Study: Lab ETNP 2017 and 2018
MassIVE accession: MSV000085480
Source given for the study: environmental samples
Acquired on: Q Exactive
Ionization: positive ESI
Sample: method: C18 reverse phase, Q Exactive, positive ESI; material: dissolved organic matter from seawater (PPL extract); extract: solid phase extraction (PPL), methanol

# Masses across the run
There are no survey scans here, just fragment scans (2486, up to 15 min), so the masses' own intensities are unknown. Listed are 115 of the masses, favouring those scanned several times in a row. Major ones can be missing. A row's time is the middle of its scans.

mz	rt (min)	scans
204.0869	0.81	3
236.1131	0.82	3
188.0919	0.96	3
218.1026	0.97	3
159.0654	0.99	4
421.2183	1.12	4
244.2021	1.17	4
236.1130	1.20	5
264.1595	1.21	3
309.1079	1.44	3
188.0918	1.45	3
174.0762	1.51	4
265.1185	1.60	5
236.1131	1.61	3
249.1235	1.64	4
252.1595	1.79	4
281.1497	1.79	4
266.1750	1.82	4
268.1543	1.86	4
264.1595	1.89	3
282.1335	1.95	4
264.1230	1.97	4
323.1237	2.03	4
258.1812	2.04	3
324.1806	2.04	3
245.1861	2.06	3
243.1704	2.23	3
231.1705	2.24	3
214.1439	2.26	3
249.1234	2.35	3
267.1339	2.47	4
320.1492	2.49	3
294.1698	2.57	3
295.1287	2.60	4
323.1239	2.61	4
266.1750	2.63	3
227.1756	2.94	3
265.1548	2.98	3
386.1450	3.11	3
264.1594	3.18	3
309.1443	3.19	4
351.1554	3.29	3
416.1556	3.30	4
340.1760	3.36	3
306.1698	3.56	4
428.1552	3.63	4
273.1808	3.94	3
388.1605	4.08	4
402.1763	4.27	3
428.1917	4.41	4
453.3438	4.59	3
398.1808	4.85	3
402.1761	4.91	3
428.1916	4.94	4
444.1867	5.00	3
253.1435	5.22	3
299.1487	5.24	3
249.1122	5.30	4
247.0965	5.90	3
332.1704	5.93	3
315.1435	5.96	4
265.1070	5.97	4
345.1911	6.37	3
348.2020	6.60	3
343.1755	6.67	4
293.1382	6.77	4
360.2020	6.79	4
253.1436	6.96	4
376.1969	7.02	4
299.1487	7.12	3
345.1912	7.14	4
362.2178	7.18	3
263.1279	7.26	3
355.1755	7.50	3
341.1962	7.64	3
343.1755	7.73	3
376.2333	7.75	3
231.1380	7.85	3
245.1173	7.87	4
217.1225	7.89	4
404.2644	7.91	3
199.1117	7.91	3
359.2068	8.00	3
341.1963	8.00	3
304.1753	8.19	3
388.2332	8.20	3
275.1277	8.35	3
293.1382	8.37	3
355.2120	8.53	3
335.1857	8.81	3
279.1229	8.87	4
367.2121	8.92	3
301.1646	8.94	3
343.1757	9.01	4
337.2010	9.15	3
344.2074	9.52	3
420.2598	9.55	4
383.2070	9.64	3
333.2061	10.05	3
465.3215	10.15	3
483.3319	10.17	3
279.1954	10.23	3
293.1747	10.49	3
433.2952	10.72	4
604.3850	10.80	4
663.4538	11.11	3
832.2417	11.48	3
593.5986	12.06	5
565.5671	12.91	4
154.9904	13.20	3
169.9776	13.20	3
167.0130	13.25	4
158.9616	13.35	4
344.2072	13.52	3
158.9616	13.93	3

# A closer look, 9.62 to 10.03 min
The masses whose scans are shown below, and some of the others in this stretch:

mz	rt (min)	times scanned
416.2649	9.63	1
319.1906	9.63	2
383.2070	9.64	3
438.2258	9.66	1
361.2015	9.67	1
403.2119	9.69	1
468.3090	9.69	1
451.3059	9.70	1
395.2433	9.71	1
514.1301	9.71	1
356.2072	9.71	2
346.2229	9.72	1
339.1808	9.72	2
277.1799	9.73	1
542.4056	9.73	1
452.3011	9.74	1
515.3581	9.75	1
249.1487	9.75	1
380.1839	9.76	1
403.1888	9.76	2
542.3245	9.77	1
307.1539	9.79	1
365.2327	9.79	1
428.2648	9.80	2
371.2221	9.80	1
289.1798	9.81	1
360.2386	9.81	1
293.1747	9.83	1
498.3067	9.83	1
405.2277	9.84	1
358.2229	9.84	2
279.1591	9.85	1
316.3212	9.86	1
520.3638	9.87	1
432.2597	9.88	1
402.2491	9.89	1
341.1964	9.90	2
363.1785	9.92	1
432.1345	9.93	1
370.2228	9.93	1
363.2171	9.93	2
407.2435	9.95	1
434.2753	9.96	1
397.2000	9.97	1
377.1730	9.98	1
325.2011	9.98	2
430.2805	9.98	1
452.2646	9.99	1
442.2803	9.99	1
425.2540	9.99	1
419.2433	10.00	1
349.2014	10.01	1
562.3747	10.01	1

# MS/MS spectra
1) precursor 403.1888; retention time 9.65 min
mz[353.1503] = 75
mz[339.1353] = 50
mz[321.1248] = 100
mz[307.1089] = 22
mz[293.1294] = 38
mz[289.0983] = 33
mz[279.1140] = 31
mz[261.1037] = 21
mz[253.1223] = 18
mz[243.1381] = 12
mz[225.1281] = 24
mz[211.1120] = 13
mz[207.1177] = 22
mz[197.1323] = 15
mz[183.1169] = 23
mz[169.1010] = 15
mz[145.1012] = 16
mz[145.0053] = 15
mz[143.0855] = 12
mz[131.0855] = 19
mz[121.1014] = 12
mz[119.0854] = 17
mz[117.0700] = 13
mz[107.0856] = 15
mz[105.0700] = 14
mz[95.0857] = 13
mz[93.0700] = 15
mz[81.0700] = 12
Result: Fragments with one fitting formula: 169.1010 C13H13+, 143.0855 C11H11+, 131.0855 C10H11+, 121.1014 C9H13+, 119.0854 C9H11+, 117.0700 C9H9+, 107.0856 C8H11+, 105.0700 C8H9+, 95.0857 C7H11+, 93.0700 C7H9+, 81.0700 C6H9+.

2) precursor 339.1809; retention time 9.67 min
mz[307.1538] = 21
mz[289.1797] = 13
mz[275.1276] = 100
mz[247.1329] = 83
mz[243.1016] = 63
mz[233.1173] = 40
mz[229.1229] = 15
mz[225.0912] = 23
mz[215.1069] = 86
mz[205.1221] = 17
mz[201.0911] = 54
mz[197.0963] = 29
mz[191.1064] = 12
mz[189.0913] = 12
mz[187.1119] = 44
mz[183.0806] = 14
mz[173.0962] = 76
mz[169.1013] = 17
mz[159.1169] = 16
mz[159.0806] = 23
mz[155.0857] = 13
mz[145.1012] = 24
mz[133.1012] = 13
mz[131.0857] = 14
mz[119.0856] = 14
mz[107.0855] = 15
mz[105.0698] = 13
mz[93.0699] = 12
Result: Ion C18H27O6+, likely [M+H]+ of C18H26O6; structure open. Estimated probability 0.89.
Peak assignments: 93.0699 C7H9+ | 105.0698 C8H9+ | 107.0855 C8H11+ | 119.0856 C9H11+ | 131.0857 C10H11+ | 133.1012 C10H13+ | 155.0857 C12H11+ | 159.0806 C11H11O+ | 159.1169 C12H15+ | 169.1013 C13H13+ | 173.0962 C12H13O+ | 183.0806 C13H11O+ | 187.1119 C13H15O+ | 189.0913 C12H13O2+ | 191.1064 C12H15O2+ | 205.1221 C13H17O2+ | 225.0912 C15H13O2+ | 229.1229 C15H17O2+ | 233.1173 C14H17O3+ | 243.1016 C15H15O3+ | 247.1329 C15H19O3+ (loss of C3H8O3) | 275.1276 C16H19O4+ | 307.1538 C17H23O5+ (loss of CH4O)

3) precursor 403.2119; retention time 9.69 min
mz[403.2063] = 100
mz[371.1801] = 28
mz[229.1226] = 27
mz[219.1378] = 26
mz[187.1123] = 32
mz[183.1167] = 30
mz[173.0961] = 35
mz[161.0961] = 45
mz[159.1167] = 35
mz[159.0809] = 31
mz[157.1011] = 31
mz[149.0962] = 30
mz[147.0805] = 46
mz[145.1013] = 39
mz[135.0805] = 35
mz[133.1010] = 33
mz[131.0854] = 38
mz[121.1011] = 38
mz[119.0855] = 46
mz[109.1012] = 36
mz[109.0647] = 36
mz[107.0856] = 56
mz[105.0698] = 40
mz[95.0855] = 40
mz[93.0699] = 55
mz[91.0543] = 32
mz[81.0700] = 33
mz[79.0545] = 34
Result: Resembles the [M+H]+ spectrum of Canrenoic acid (CC12CCC(=O)C=C1C=CC1C2CCC2(C)C1CCC2(O)CCC(=O)O, m/z 359.2217); the precursor differs by +CO2. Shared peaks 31, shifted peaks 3. Formula C23H30O6, [M+H]+. The formula is firmer than the structure.
Peak assignments: 79.0545 C6H7+ | 81.0700 C6H9+ | 91.0543 C7H7+ | 93.0699 C7H9+ | 95.0855 C7H11+ | 105.0698 C8H9+ | 107.0856 C8H11+ | 109.0647 C7H9O+ | 119.0855 C9H11+ | 121.1011 C9H13+ | 131.0854 C10H11+ | 133.1010 C10H13+ | 135.0805 C9H11O+ | 147.0805 C10H11O+ | 149.0962 C10H13O+ | 157.1011 C12H13+ | 159.0809 C11H11O+ | 159.1167 C12H15+ | 161.0961 C11H13O+ | 173.0961 C12H13O+ | 183.1167 C14H15+ | 187.1123 C13H15O+ | 229.1226 C15H17O2+

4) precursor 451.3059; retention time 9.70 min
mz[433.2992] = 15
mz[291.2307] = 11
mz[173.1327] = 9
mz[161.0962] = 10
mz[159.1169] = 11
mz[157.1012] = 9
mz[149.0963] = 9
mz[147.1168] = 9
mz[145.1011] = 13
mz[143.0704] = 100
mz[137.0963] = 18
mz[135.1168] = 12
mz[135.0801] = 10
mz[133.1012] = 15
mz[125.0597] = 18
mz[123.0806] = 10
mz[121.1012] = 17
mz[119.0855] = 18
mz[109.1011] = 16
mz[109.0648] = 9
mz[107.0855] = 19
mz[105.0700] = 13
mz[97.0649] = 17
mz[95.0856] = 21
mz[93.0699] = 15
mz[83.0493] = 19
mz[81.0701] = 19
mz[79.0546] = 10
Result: Composition C26H43O6+; not identified further. Estimated probability 0.97.
Peak assignments: 79.0546 C6H7+ | 81.0701 C6H9+ | 83.0493 C5H7O+ | 93.0699 C7H9+ | 95.0856 C7H11+ | 97.0649 C6H9O+ | 105.0700 C8H9+ | 107.0855 C8H11+ | 109.0648 C7H9O+ | 109.1011 C8H13+ | 119.0855 C9H11+ | 121.1012 C9H13+ | 123.0806 C8H11O+ | 125.0597 C7H9O2+ | 133.1012 C10H13+ | 135.0801 C9H11O+ | 135.1168 C10H15+ | 137.0963 C9H13O+ | 143.0704 C7H11O3+ | 147.1168 C11H15+ | 149.0963 C10H13O+ | 157.1012 C12H13+ | 159.1169 C12H15+ | 161.0962 C11H13O+ | 173.1327 C13H17+

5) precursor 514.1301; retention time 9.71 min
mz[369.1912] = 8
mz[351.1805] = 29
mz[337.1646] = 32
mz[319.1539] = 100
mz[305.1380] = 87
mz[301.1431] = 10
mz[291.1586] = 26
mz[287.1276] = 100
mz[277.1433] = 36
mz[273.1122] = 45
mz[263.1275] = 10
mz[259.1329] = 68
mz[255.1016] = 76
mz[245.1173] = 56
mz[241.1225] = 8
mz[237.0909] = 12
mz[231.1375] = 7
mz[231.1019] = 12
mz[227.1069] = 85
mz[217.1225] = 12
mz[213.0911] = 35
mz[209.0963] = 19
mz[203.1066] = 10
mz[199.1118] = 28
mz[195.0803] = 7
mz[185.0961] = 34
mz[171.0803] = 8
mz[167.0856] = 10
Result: Candidate ion formulas, none certain: C20H24N3O13+ 0.14.

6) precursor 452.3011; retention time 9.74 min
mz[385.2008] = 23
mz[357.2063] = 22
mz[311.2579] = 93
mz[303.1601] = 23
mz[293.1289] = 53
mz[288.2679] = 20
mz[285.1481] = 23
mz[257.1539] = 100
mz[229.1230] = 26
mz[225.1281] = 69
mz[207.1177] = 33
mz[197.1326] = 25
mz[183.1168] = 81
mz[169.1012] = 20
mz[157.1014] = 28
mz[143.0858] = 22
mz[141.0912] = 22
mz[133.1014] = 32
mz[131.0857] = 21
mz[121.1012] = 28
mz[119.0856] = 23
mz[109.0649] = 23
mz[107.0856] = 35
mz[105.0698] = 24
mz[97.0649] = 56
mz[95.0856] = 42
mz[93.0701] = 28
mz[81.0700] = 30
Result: Best ion formula, uncertain: C25H42NO6+. Estimated probability 0.57.
Peak assignments: 81.0700 C6H9+ | 93.0701 C7H9+ | 95.0856 C7H11+ | 97.0649 C6H9O+ | 105.0698 C8H9+ | 107.0856 C8H11+ | 109.0649 C7H9O+ | 119.0856 C9H11+ | 121.1012 C9H13+ | 131.0857 C10H11+ | 133.1014 C10H13+ | 141.0912 C8H13O2+ | 143.0858 C11H11+ | 157.1014 C12H13+ | 169.1012 C13H13+ | 183.1168 C14H15+ | 197.1326 C15H17+ | 207.1177 C16H15+ | 225.1281 C16H17O+ | 229.1230 C15H17O2+ | 288.2679 C20H34N+ | 311.2579 C19H35O3+ | 357.2063 C22H29O4+

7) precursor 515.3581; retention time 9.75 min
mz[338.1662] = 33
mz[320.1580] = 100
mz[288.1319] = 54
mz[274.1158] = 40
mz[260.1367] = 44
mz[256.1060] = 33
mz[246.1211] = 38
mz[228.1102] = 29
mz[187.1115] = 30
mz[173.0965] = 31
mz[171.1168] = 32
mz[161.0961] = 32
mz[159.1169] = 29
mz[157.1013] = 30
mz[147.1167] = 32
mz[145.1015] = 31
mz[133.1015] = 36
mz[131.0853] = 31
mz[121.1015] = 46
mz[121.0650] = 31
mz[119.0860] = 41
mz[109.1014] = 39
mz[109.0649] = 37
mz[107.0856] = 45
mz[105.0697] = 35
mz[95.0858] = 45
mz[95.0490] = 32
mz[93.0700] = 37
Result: Fragments with one fitting formula: 171.1168 C13H15+, 159.1169 C12H15+, 157.1013 C12H13+, 147.1167 C11H15+, 133.1015 C10H13+, 131.0853 C10H11+, 121.1015 C9H13+, 121.0650 C8H9O+, 119.0860 C9H11+, 109.1014 C8H13+, 109.0649 C7H9O+, 107.0856 C8H11+, 105.0697 C8H9+, 95.0858 C7H11+, 95.0490 C6H7O+, 93.0700 C7H9+.

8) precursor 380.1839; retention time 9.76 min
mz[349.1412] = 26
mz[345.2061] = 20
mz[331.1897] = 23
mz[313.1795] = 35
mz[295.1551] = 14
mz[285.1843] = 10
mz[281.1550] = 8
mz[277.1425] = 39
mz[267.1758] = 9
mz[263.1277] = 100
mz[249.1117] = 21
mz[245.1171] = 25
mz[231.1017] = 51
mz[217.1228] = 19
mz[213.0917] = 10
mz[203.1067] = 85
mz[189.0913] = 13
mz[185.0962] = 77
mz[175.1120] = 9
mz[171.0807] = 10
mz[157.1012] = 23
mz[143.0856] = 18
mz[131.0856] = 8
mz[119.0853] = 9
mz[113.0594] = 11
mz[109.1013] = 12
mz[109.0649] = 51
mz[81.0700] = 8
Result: Probably not a sample metabolite as such: calcium adduct ion, CaC17H33O5Na+. Estimated probability 0.56.

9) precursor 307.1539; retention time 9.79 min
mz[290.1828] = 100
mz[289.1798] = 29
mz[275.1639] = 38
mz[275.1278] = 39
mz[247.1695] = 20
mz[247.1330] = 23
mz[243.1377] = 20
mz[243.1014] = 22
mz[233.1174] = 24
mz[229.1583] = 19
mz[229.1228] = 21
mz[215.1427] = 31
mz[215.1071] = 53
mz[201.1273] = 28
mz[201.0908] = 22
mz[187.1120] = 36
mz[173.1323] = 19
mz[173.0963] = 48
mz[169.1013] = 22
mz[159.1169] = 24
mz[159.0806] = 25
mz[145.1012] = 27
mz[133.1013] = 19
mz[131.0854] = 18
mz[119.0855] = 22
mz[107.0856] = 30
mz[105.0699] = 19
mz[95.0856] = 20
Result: Neutral losses: CH4O to 275.1278, C2H4O2 to 247.1330, CH2O2 + H2O to 243.1377. Fragments with one fitting formula: 173.1323 C13H17+, 169.1013 C13H13+, 159.1169 C12H15+, 133.1013 C10H13+, 131.0854 C10H11+, 119.0855 C9H11+, 107.0856 C8H11+, 105.0699 C8H9+, 95.0856 C7H11+.

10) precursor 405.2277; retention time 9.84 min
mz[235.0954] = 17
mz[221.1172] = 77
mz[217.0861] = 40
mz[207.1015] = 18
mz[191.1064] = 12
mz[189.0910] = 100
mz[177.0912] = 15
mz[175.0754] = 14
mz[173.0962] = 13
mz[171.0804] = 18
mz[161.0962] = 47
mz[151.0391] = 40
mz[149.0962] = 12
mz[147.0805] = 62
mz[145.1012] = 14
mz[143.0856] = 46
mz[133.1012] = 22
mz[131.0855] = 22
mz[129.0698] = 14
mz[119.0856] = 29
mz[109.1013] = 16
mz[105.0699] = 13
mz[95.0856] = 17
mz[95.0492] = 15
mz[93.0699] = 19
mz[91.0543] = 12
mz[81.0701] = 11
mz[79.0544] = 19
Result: Ion C23H33O6+, likely [M+H]+ of C23H32O6; structure open. Estimated probability 0.80.
Peak assignments: 79.0544 C6H7+ | 81.0701 C6H9+ | 91.0543 C7H7+ | 93.0699 C7H9+ | 95.0492 C6H7O+ | 95.0856 C7H11+ | 105.0699 C8H9+ | 109.1013 C8H13+ | 119.0856 C9H11+ | 129.0698 C10H9+ | 131.0855 C10H11+ | 133.1012 C10H13+ | 143.0856 C11H11+ | 147.0805 C10H11O+ | 149.0962 C10H13O+ | 151.0391 C8H7O3+ | 161.0962 C11H13O+ | 171.0804 C12H11O+ | 173.0962 C12H13O+ | 175.0754 C11H11O2+ | 177.0912 C11H13O2+ | 189.0910 C12H13O2+ | 191.1064 C12H15O2+ | 207.1015 C12H15O3+ | 217.0861 C13H13O3+ | 221.1172 C13H17O3+

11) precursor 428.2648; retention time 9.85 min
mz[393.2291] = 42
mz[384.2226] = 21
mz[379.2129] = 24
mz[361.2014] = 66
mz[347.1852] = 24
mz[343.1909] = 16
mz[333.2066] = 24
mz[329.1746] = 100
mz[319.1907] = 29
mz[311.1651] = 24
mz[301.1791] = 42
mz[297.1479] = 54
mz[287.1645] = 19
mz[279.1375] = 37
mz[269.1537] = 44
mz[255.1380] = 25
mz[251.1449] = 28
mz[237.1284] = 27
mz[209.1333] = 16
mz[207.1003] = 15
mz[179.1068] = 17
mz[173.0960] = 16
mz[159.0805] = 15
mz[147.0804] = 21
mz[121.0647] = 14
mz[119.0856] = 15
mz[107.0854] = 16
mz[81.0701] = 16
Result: Ion C22H38NO7+, likely [M+NH4]+ of C22H34O7; structure open. Estimated probability 0.95.
Peak assignments: 81.0701 C6H9+ | 107.0854 C8H11+ | 119.0856 C9H11+ | 121.0647 C8H9O+ | 147.0804 C10H11O+ | 159.0805 C11H11O+ | 173.0960 C12H13O+ | 179.1068 C11H15O2+ | 209.1333 C16H17+ | 297.1479 C19H21O3+ | 301.1791 C19H25O3+ | 311.1651 C20H23O3+ | 319.1907 C19H27O4+ | 329.1746 C20H25O4+ | 333.2066 C20H29O4+ | 343.1909 C21H27O4+ | 347.1852 C20H27O5+ | 361.2014 C21H29O5+ | 379.2129 C21H31O6+

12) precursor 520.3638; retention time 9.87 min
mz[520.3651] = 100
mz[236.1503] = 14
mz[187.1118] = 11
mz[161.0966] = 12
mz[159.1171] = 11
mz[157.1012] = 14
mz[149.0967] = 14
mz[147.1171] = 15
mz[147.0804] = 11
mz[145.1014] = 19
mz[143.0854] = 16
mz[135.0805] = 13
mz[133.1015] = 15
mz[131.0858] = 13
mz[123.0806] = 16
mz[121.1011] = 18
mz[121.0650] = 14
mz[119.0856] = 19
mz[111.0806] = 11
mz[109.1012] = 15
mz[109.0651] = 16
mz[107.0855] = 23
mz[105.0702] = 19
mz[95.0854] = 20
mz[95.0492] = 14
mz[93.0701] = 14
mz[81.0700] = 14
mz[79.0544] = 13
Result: Composition C30H50NO6+; not identified further. Estimated probability 0.97.
Peak assignments: 79.0544 C6H7+ | 81.0700 C6H9+ | 93.0701 C7H9+ | 95.0492 C6H7O+ | 95.0854 C7H11+ | 105.0702 C8H9+ | 107.0855 C8H11+ | 109.0651 C7H9O+ | 109.1012 C8H13+ | 111.0806 C7H11O+ | 119.0856 C9H11+ | 121.0650 C8H9O+ | 121.1011 C9H13+ | 123.0806 C8H11O+ | 131.0858 C10H11+ | 133.1015 C10H13+ | 135.0805 C9H11O+ | 143.0854 C11H11+ | 147.0804 C10H11O+ | 147.1171 C11H15+ | 149.0967 C10H13O+ | 157.1012 C12H13+ | 159.1171 C12H15+ | 161.0966 C11H13O+ | 187.1118 C13H15O+ | 520.3651 C30H50NO6+ (precursor)

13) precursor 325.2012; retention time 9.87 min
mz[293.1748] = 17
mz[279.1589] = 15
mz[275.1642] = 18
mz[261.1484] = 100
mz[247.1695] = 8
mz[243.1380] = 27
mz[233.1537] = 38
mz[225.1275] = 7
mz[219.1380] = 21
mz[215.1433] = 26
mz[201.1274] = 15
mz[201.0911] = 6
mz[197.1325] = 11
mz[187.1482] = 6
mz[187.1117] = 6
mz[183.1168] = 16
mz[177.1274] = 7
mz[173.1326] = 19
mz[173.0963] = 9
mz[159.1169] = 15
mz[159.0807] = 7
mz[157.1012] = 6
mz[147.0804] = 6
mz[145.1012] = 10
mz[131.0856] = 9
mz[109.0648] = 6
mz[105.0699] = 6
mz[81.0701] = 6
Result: Ion C18H29O5+, likely [M+H]+ of C18H28O5; structure open. Estimated probability 0.88.
Peak assignments: 81.0701 C6H9+ | 105.0699 C8H9+ | 109.0648 C7H9O+ | 131.0856 C10H11+ | 147.0804 C10H11O+ | 157.1012 C12H13+ | 159.0807 C11H11O+ | 159.1169 C12H15+ | 173.0963 C12H13O+ | 173.1326 C13H17+ | 177.1274 C12H17O+ | 187.1482 C14H19+ | 197.1325 C15H17+ | 215.1433 C15H19O+ | 219.1380 C14H19O2+ | 225.1275 C16H17O+ | 233.1537 C15H21O2+ (loss of C3H8O3) | 243.1380 C16H19O2+ | 247.1695 C16H23O2+ (loss of C2H6O3) | 261.1484 C16H21O3+ | 275.1642 C17H23O3+ | 279.1589 C16H23O4+ (loss of C2H6O) | 293.1748 C17H25O4+ (loss of CH4O)

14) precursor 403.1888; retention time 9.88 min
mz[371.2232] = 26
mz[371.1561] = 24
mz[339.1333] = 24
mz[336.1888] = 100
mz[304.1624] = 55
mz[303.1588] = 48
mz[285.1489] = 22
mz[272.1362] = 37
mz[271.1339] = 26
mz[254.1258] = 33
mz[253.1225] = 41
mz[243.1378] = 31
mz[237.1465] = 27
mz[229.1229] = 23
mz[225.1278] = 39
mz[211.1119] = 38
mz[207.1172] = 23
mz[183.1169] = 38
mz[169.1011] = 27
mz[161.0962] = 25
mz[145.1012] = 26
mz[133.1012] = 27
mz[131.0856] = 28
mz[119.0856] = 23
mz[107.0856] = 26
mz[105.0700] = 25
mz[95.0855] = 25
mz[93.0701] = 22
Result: Best ion formula, uncertain: C21H32KO5+. Another ion of the same compound would help confirm this. Estimated probability 0.69.
Peak assignments: 93.0701 C7H9+ | 95.0855 C7H11+ | 105.0700 C8H9+ | 107.0856 C8H11+ | 119.0856 C9H11+ | 131.0856 C10H11+ | 133.1012 C10H13+ | 161.0962 C11H13O+ | 169.1011 C13H13+ | 183.1169 C14H15+ | 207.1172 C16H15+ | 211.1119 C15H15O+ | 229.1229 C15H17O2+ | 243.1378 C16H19O2+ | 285.1489 C18H21O3+ | 303.1588 C18H23O4+

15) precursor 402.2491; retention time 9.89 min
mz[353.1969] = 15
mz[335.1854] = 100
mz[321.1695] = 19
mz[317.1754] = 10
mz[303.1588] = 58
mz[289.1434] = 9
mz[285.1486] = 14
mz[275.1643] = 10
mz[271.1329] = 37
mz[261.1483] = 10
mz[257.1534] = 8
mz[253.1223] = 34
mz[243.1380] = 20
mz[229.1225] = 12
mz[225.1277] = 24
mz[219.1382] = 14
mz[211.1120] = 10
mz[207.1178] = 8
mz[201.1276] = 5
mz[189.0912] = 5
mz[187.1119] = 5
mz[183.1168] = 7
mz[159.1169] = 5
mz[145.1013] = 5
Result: Ion C20H36NO7+, likely [M+NH4]+ of C20H32O7; structure open. Estimated probability 0.97.
Peak assignments: 159.1169 C12H15+ | 183.1168 C14H15+ | 187.1119 C13H15O+ | 189.0912 C12H13O2+ | 201.1276 C14H17O+ | 207.1178 C16H15+ | 211.1120 C15H15O+ | 219.1382 C14H19O2+ | 257.1534 C17H21O2+ | 271.1329 C17H19O3+ | 275.1643 C17H23O3+ | 285.1486 C18H21O3+ | 289.1434 C17H21O4+ | 303.1588 C18H23O4+ | 317.1754 C19H25O4+ | 321.1695 C18H25O5+ | 335.1854 C19H27O5+ | 353.1969 C19H29O6+

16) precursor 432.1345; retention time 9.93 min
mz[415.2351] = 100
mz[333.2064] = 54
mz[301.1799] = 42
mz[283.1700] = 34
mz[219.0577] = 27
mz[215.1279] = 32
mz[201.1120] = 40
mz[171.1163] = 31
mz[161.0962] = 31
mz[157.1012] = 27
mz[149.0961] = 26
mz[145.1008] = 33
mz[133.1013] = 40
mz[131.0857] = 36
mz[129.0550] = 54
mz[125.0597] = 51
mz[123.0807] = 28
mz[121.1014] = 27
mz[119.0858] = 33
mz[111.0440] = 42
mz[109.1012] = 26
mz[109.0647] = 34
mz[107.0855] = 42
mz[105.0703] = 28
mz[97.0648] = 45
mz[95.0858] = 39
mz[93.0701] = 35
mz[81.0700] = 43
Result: Fragments with one fitting formula: 171.1163 C13H15+, 157.1012 C12H13+, 149.0961 C10H13O+, 133.1013 C10H13+, 131.0857 C10H11+, 129.0550 C6H9O3+, 125.0597 C7H9O2+, 123.0807 C8H11O+, 121.1014 C9H13+, 119.0858 C9H11+, 111.0440 C6H7O2+, 109.1012 C8H13+, 109.0647 C7H9O+, 107.0855 C8H11+, 105.0703 C8H9+, 97.0648 C6H9O+, 95.0858 C7H11+, 93.0701 C7H9+, 81.0700 C6H9+.

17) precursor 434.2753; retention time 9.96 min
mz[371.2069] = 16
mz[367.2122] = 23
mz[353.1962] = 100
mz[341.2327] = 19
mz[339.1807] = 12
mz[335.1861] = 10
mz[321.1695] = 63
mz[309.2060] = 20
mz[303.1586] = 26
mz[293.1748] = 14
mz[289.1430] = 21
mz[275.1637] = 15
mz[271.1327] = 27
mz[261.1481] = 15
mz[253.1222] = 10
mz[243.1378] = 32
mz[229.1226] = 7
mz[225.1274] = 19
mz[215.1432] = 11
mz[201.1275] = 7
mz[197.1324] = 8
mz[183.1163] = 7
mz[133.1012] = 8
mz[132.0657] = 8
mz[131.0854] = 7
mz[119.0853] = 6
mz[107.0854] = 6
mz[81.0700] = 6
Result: Best ion formula, uncertain: C21H40NO8+. Estimated probability 0.57.
Peak assignments: 81.0700 C6H9+ | 107.0854 C8H11+ | 119.0853 C9H11+ | 131.0854 C10H11+ | 133.1012 C10H13+ | 183.1163 C14H15+ | 197.1324 C15H17+ | 201.1275 C14H17O+ | 215.1432 C15H19O+ | 225.1274 C16H17O+ | 229.1226 C15H17O2+ | 303.1586 C18H23O4+ | 309.2060 C18H29O4+ | 321.1695 C18H25O5+ | 335.1861 C19H27O5+ | 339.1807 C18H27O6+ | 341.2327 C19H33O5+ (loss of C2H7NO3) | 353.1962 C19H29O6+ | 367.2122 C20H31O6+ | 371.2069 C19H31O7+

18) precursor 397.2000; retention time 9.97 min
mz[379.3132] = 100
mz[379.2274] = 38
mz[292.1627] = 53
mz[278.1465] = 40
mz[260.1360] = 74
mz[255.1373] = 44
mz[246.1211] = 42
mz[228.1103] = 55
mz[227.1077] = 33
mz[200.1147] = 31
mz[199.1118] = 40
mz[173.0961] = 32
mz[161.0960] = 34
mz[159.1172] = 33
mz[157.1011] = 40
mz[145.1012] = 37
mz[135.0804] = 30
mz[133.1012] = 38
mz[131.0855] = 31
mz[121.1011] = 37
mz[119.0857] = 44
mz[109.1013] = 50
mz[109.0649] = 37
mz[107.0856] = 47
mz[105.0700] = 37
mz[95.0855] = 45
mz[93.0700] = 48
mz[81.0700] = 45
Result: Fragments with one fitting formula: 159.1172 C12H15+, 157.1011 C12H13+, 135.0804 C9H11O+, 133.1012 C10H13+, 131.0855 C10H11+, 121.1011 C9H13+, 119.0857 C9H11+, 109.1013 C8H13+, 109.0649 C7H9O+, 107.0856 C8H11+, 105.0700 C8H9+, 95.0855 C7H11+, 93.0700 C7H9+, 81.0700 C6H9+.

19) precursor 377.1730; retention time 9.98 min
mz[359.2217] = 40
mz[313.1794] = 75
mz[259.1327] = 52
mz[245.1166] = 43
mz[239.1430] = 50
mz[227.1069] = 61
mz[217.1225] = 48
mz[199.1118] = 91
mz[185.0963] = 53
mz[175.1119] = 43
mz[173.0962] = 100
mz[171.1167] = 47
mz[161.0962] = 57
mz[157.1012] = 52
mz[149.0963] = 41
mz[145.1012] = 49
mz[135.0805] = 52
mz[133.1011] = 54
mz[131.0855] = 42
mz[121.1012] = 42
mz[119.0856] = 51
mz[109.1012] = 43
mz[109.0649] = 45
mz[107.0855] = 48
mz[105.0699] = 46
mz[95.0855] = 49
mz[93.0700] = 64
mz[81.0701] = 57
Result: Best ion formula, uncertain: C19H30KO5+. Estimated probability 0.56.
Peak assignments: 81.0701 C6H9+ | 93.0700 C7H9+ | 95.0855 C7H11+ | 105.0699 C8H9+ | 107.0855 C8H11+ | 109.0649 C7H9O+ | 109.1012 C8H13+ | 119.0856 C9H11+ | 121.1012 C9H13+ | 131.0855 C10H11+ | 133.1011 C10H13+ | 135.0805 C9H11O+ | 149.0963 C10H13O+ | 157.1012 C12H13+ | 161.0962 C11H13O+ | 171.1167 C13H15+ | 173.0962 C12H13O+ | 175.1119 C12H15O+ | 185.0963 C13H13O+ | 199.1118 C14H15O+ | 217.1225 C14H17O2+ | 239.1430 C17H19O+ | 259.1327 C16H19O3+

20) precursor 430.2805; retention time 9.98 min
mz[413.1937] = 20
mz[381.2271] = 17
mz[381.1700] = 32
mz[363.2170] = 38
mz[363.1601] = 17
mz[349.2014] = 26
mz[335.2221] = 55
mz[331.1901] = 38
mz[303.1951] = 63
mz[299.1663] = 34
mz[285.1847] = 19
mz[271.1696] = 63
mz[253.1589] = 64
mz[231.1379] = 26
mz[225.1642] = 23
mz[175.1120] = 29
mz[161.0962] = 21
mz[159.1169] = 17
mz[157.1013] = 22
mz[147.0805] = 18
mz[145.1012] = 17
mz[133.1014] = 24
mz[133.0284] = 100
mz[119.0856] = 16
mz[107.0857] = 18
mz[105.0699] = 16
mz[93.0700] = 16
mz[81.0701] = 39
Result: Ion C22H40NO7+, likely [M+NH4]+ of C22H36O7; structure open. Estimated probability 0.94.
Peak assignments: 81.0701 C6H9+ | 93.0700 C7H9+ | 105.0699 C8H9+ | 107.0857 C8H11+ | 119.0856 C9H11+ | 133.0284 C8H5O2+ | 133.1014 C10H13+ | 147.0805 C10H11O+ | 157.1013 C12H13+ | 159.1169 C12H15+ | 161.0962 C11H13O+ | 175.1120 C12H15O+ | 225.1642 C17H21+ | 231.1379 C15H19O2+ | 285.1847 C19H25O2+ | 303.1951 C19H27O3+ | 331.1901 C20H27O4+ | 335.2221 C20H31O4+ | 349.2014 C20H29O5+ | 363.2170 C21H31O5+ | 381.2271 C21H33O6+

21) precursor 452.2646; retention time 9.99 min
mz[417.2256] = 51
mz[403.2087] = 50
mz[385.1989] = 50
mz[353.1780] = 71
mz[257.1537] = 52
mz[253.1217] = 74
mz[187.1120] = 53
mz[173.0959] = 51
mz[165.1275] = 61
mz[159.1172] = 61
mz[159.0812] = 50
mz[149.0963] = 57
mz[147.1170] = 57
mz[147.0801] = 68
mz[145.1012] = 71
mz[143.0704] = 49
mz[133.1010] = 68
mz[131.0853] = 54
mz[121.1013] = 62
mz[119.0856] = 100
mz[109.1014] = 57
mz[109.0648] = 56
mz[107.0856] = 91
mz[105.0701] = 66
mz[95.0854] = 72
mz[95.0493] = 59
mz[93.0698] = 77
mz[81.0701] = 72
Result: Ion C24H38NO7+, likely [M+NH4]+ of C24H34O7; structure open. Estimated probability 0.99.
Peak assignments: 81.0701 C6H9+ | 93.0698 C7H9+ | 95.0493 C6H7O+ | 95.0854 C7H11+ | 105.0701 C8H9+ | 107.0856 C8H11+ | 109.0648 C7H9O+ | 109.1014 C8H13+ | 119.0856 C9H11+ | 121.1013 C9H13+ | 131.0853 C10H11+ | 133.1010 C10H13+ | 143.0704 C7H11O3+ | 147.0801 C10H11O+ | 147.1170 C11H15+ | 149.0963 C10H13O+ | 159.0812 C11H11O+ | 159.1172 C12H15+ | 165.1275 C11H17O+ | 173.0959 C12H13O+ | 187.1120 C13H15O+ | 257.1537 C17H21O2+

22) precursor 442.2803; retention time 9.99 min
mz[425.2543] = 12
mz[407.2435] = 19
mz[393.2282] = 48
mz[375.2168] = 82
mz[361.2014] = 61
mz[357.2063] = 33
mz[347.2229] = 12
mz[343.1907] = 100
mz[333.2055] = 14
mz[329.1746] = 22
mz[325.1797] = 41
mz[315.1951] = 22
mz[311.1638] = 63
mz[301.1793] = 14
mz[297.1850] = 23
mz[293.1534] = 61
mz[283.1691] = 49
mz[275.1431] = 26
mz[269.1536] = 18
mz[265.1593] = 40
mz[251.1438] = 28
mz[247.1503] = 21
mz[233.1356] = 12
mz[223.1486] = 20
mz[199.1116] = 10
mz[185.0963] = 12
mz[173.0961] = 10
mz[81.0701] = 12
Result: Ion C23H40NO7+, likely [M+NH4]+ of C23H36O7; structure open. Estimated probability 0.99.
Peak assignments: 81.0701 C6H9+ | 173.0961 C12H13O+ | 185.0963 C13H13O+ | 199.1116 C14H15O+ | 223.1486 C17H19+ | 297.1850 C20H25O2+ | 311.1638 C20H23O3+ | 315.1951 C20H27O3+ | 325.1797 C21H25O3+ | 329.1746 C20H25O4+ | 333.2055 C20H29O4+ | 343.1907 C21H27O4+ | 347.2229 C21H31O4+ | 357.2063 C22H29O4+ | 361.2014 C21H29O5+ | 375.2168 C22H31O5+ | 393.2282 C22H33O6+ | 407.2435 C23H35O6+ (loss of H2O + NH3) | 425.2543 C23H37O7+ (loss of NH3)

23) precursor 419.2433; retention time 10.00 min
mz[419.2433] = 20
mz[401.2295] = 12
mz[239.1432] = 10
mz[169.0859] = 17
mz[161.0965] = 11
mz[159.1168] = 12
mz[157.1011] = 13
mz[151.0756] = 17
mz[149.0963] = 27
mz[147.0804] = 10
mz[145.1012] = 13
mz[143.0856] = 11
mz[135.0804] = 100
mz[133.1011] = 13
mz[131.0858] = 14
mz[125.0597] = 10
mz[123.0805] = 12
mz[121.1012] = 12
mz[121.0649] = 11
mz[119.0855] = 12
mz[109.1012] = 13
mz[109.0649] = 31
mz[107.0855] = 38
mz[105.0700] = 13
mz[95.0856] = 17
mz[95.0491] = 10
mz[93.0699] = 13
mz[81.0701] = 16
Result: Composition C24H35O6+; not identified further. Estimated probability 1.00.
Peak assignments: 81.0701 C6H9+ | 93.0699 C7H9+ | 95.0491 C6H7O+ | 95.0856 C7H11+ | 105.0700 C8H9+ | 107.0855 C8H11+ | 109.0649 C7H9O+ | 109.1012 C8H13+ | 119.0855 C9H11+ | 121.0649 C8H9O+ | 121.1012 C9H13+ | 123.0805 C8H11O+ | 125.0597 C7H9O2+ | 131.0858 C10H11+ | 133.1011 C10H13+ | 135.0804 C9H11O+ | 143.0856 C11H11+ | 147.0804 C10H11O+ | 149.0963 C10H13O+ | 151.0756 C9H11O2+ | 157.1011 C12H13+ | 159.1168 C12H15+ | 161.0965 C11H13O+ | 169.0859 C9H13O3+ | 239.1432 C17H19O+ | 419.2433 C24H35O6+ (precursor)

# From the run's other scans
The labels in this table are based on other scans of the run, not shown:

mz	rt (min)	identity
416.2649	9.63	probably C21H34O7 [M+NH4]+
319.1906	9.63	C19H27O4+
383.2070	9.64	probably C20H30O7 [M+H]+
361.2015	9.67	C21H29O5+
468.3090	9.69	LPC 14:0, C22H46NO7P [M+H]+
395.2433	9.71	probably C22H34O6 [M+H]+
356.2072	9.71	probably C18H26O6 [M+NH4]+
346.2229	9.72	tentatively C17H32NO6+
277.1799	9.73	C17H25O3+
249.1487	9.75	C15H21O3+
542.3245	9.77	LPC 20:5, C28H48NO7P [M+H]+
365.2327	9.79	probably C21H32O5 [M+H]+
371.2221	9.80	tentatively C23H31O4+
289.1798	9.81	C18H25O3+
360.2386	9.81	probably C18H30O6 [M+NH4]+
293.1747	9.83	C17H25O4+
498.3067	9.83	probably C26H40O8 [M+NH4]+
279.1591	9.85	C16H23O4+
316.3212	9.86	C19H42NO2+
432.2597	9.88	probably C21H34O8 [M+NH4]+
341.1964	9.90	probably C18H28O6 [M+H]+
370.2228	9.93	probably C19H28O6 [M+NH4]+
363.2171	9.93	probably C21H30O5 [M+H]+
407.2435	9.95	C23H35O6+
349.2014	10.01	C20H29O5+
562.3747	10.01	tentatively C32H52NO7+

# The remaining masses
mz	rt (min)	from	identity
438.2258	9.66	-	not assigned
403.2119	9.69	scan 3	probably C23H30O6 [M+H]+
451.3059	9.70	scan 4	C26H43O6+
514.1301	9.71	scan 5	not assigned
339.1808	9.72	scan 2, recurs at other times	probably C18H26O6 [M+H]+ (perhaps background, or a peak's tail)
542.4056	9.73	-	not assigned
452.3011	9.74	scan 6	tentatively C25H42NO6+
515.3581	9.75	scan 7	not assigned
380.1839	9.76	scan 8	probably a calcium adduct ion
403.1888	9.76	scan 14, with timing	probably [M+K]+ of the molecule that gives 365.2327 (C21H32O5)
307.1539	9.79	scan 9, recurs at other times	not assigned (perhaps background, or a peak's tail)
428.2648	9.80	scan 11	probably C22H34O7 [M+NH4]+
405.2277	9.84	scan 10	probably C23H32O6 [M+H]+
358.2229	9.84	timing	probably [M+NH4]+ of the molecule that gives 341.1964 (C18H28O6)
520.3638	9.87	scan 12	C30H50NO6+
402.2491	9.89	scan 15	probably C20H32O7 [M+NH4]+
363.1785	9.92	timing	probably [M+Na]+ of the molecule that gives 341.1964 (C18H28O6)
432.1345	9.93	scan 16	not assigned
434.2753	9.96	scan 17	tentatively C21H40NO8+
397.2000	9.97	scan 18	not assigned
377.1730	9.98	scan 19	tentatively C19H30KO5+
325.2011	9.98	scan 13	probably C18H28O5 [M+H]+
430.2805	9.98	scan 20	probably C22H36O7 [M+NH4]+
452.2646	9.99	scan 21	probably C24H34O7 [M+NH4]+
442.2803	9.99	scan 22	probably C23H36O7 [M+NH4]+
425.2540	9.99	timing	probably [M+H]+ of the molecule that gives 442.2803 (C23H36O7)
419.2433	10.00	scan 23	C24H35O6+

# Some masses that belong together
- At 9.79 min, 2 masses probably come from one molecule, C21H32O5: 365.2327 [M+H]+ and 403.1888 [M+K]+.
- At 9.90 min, 3 masses probably come from one molecule, C18H28O6: 341.1964 [M+H]+, 363.1785 [M+Na]+ and 358.2229 [M+NH4]+.
- At 9.99 min, 2 masses probably come from one molecule, C23H36O7: 442.2803 [M+NH4]+ and 425.2540 [M+H]+.